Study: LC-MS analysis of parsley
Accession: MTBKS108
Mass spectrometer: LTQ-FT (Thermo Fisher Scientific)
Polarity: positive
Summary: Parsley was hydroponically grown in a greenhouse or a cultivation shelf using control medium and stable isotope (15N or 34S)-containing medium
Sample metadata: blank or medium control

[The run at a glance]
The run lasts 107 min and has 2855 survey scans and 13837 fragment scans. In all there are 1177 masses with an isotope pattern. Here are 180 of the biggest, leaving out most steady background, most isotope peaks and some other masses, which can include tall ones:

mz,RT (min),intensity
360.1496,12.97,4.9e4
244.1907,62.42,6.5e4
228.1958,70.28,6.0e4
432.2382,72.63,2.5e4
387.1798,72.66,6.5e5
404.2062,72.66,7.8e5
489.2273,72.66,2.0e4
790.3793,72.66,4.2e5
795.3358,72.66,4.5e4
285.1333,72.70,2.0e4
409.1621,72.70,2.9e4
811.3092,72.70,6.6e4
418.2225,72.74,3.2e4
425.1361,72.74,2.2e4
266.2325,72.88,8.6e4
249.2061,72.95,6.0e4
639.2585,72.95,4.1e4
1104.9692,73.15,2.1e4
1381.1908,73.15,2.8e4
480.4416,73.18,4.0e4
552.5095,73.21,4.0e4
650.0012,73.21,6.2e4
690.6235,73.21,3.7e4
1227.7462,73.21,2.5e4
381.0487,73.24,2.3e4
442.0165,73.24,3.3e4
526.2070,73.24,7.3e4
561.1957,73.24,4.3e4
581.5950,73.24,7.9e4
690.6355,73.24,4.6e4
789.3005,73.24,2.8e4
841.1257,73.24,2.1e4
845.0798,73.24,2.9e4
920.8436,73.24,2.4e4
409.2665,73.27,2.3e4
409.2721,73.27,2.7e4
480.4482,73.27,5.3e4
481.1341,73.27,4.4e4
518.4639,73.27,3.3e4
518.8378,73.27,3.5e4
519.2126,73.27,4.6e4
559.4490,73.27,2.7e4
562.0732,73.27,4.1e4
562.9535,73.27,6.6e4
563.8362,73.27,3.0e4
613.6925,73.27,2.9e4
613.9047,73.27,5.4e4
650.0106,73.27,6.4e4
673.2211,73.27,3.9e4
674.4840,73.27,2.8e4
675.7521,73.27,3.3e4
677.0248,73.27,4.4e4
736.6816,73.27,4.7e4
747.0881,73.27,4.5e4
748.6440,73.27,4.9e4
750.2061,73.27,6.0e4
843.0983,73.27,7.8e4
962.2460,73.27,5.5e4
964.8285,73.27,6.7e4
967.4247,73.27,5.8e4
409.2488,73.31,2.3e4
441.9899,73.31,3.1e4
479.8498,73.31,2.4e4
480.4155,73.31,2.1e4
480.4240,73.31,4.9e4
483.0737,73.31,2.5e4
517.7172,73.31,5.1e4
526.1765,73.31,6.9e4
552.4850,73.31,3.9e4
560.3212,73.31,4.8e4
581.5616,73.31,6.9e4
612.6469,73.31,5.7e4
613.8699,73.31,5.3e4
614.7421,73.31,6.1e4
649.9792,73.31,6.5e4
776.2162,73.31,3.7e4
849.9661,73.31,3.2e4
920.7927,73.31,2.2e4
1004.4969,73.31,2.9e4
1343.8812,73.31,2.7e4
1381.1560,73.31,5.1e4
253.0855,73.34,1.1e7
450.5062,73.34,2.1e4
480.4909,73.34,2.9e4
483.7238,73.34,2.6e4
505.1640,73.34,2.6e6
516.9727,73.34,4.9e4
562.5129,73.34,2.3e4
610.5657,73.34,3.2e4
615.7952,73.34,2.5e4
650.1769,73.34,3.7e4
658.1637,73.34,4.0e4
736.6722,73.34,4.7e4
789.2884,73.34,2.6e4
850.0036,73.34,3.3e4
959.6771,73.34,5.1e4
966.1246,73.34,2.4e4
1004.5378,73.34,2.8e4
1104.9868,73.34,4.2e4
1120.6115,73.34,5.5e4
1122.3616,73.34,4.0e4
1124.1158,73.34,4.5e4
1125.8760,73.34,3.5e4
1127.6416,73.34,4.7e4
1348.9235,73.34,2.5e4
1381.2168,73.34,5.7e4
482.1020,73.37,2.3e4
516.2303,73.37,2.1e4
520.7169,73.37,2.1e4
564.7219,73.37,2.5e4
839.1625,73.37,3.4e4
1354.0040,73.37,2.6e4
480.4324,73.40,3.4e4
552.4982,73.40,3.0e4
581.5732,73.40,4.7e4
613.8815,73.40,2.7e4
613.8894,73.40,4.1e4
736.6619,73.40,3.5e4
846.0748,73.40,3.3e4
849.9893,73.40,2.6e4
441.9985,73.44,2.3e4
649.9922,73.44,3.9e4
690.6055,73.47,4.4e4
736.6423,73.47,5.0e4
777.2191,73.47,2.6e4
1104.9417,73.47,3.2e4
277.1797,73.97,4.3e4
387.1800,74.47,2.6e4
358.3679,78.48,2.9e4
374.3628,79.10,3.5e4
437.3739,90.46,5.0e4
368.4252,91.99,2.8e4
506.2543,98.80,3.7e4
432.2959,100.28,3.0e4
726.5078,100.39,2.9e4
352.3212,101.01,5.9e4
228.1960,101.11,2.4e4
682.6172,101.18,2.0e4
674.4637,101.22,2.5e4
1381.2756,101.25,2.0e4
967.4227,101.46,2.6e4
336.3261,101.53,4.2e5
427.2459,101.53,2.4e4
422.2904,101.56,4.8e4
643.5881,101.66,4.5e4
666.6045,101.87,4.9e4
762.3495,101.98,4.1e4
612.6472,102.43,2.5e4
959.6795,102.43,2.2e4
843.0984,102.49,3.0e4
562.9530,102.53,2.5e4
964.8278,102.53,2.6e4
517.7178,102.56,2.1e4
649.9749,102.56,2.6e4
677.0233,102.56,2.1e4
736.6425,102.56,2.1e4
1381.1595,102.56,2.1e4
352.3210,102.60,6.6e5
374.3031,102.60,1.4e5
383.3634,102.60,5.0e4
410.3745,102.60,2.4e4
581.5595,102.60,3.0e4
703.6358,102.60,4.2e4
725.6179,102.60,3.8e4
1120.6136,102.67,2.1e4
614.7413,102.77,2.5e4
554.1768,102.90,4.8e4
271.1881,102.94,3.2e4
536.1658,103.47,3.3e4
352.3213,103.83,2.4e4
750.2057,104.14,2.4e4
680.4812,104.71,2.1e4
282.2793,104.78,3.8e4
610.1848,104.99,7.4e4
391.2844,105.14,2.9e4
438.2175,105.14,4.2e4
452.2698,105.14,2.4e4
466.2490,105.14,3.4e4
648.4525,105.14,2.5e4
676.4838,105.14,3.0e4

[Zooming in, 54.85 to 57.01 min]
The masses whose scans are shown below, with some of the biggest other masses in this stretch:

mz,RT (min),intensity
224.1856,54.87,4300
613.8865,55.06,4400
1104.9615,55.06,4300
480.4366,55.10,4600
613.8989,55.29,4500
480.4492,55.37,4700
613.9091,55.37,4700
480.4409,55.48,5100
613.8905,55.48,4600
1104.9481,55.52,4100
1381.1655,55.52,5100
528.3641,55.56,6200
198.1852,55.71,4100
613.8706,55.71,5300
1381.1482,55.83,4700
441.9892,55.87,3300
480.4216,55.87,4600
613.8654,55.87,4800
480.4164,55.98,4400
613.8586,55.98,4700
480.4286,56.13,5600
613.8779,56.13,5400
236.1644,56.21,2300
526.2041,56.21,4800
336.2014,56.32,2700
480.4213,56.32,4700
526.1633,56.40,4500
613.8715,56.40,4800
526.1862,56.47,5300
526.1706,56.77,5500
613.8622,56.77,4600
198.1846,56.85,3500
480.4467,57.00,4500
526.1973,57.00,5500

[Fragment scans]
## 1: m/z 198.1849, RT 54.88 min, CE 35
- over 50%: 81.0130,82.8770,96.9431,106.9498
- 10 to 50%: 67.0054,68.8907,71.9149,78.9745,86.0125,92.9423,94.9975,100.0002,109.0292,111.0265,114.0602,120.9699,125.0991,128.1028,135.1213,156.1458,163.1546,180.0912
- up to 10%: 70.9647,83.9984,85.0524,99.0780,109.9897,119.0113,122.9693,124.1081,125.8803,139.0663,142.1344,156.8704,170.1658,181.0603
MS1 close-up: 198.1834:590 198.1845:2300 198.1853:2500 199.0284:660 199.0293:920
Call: Ion formula probably C12H24NO+. Much of the strong signal is not assigned to this ion. The spectrum may be mixed.

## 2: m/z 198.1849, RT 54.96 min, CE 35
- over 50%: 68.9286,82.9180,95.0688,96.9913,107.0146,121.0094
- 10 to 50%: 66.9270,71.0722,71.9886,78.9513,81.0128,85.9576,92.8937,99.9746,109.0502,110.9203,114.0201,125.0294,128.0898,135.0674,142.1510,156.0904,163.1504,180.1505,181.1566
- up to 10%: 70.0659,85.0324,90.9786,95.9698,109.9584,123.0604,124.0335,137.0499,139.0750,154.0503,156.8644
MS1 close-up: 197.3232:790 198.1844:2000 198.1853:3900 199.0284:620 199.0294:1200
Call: Ion formula probably C12H24NO+. Much of the strong signal is not assigned to this ion.

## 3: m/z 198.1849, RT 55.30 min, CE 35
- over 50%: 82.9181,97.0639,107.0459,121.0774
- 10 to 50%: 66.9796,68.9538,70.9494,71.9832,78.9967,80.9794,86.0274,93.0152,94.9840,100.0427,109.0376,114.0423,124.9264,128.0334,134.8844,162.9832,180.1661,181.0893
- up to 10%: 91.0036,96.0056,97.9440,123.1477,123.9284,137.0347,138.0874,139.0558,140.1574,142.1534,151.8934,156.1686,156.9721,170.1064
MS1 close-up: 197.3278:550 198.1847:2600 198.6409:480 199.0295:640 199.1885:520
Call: Ion formula probably C12H24NO+. Much of the strong signal is not assigned to this ion.

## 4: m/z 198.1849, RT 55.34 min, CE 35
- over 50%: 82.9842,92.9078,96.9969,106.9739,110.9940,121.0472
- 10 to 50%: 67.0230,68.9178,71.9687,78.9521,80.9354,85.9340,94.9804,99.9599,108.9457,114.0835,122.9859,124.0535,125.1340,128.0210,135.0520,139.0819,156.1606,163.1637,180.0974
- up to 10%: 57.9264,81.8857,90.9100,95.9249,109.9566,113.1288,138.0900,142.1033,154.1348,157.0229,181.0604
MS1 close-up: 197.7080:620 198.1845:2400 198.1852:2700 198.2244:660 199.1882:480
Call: Ion formula probably C12H24NO+. Much of the strong signal is not assigned to this ion. The spectrum may be mixed.

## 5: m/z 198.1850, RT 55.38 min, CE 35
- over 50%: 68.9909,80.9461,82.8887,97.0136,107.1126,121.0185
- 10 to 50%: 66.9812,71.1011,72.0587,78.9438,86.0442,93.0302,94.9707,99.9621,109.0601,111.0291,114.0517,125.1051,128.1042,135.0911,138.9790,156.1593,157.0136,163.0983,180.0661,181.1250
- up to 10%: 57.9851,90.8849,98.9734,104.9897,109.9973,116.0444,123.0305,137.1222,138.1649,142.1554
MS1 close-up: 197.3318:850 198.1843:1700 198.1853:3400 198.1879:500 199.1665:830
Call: Ion formula probably C12H24NO+. Much of the strong signal is not assigned to this ion.

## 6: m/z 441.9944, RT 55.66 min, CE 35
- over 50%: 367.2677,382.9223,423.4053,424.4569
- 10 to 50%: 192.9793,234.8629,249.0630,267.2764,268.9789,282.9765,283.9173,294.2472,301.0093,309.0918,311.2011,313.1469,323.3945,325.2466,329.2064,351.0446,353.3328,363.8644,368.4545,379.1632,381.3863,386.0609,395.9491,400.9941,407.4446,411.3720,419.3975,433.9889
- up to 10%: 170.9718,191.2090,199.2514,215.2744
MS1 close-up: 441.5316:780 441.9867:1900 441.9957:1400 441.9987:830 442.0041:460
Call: Precursor loses C3H9N to 382.9223. The spectrum may be mixed.

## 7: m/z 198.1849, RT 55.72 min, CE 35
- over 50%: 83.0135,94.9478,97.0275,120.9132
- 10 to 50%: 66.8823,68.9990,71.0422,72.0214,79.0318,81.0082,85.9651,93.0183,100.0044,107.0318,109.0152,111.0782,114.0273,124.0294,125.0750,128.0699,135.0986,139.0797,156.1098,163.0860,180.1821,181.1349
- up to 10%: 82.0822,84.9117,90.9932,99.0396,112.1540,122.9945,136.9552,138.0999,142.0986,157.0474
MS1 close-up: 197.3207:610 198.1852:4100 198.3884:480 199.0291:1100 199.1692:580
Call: Ion formula probably C12H24NO+. Much of the strong signal is not assigned to this ion.

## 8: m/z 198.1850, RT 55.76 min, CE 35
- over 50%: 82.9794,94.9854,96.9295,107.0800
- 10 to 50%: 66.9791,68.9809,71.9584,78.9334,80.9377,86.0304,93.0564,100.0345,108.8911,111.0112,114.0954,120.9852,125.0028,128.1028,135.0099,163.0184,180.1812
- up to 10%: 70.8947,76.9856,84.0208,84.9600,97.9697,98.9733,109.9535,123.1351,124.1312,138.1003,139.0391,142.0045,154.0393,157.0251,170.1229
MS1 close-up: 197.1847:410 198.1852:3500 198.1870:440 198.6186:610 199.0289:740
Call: Ion formula probably C12H24NO+. Much of the strong signal is not assigned to this ion.

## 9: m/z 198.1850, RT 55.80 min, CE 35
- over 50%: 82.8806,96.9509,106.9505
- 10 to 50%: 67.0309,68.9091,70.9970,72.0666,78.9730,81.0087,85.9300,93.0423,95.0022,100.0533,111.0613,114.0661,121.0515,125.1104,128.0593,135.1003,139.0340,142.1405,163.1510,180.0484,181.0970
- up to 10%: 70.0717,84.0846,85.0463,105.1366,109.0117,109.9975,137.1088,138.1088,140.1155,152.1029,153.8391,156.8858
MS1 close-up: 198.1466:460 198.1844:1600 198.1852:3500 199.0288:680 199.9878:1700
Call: Ion formula probably C12H24NO+. Much of the strong signal is not assigned to this ion.

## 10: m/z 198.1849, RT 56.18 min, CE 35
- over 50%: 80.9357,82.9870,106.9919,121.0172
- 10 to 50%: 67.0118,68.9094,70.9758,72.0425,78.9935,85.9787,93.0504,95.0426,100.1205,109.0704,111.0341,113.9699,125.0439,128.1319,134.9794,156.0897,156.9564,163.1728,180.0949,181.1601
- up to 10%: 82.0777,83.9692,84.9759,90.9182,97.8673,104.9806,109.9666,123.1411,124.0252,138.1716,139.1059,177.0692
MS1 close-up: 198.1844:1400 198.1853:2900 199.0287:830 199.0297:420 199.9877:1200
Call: Ion formula probably C12H24NO+. Much of the strong signal is not assigned to this ion.

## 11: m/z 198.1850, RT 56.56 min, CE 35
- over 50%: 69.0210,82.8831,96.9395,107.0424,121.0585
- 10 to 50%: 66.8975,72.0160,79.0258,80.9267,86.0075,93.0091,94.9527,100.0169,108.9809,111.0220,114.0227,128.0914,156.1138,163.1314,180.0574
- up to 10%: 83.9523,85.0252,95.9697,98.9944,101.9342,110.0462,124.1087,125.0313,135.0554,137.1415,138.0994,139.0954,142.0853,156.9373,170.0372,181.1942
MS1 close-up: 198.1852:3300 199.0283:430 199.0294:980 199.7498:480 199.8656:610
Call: Ion formula probably C12H24NO+. Much of the strong signal is not assigned to this ion.

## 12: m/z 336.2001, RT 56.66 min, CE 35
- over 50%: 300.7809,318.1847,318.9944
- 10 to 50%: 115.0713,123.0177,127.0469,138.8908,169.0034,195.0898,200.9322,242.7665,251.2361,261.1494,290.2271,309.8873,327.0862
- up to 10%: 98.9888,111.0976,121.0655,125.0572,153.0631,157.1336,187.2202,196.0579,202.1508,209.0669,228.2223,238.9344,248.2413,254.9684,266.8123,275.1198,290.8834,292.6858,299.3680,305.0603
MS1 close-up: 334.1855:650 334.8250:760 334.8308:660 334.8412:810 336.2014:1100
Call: Unknown.

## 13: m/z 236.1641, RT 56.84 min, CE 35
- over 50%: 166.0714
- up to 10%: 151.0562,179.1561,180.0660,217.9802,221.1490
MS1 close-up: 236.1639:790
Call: Ion formula probably C14H22NO2+. Much of the strong signal is not assigned to this ion.

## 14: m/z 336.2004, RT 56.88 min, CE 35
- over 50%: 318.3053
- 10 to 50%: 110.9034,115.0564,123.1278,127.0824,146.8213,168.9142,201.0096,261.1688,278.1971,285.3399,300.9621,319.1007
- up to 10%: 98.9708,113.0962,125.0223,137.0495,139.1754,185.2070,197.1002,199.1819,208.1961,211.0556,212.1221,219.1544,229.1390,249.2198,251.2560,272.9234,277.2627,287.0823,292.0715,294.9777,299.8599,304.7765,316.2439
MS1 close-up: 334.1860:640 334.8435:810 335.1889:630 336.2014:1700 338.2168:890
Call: Precursor loses C2H5NO2 to 261.1688.

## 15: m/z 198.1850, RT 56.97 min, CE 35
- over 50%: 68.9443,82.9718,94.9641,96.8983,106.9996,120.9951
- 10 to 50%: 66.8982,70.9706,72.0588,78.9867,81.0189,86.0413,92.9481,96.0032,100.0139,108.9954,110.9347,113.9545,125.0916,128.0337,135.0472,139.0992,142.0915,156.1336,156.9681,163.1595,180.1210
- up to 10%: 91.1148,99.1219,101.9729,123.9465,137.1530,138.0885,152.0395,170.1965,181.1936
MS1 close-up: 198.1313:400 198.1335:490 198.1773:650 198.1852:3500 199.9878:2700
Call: Ion formula probably C12H24NO+. Much of the strong signal is not assigned to this ion.

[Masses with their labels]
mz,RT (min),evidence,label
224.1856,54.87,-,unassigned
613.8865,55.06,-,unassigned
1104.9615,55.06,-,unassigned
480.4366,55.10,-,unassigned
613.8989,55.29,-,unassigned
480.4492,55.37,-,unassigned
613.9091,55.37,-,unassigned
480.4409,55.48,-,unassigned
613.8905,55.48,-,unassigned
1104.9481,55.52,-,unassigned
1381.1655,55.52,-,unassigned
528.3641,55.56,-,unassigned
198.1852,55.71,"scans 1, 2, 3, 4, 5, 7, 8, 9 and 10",tentatively C12H24NO+ (the spectrum may be mixed)
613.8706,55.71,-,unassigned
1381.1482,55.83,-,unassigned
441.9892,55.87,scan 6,unassigned
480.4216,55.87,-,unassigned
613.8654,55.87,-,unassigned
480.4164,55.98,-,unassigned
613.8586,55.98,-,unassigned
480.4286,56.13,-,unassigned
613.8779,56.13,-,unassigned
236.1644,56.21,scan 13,tentatively C14H22NO2+ (the spectrum may be mixed)
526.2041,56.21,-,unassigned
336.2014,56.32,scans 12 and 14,unassigned
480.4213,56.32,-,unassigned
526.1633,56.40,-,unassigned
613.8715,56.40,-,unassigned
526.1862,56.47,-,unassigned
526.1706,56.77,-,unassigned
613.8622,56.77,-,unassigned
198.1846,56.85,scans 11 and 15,tentatively C12H24NO+ (the spectrum may be mixed)
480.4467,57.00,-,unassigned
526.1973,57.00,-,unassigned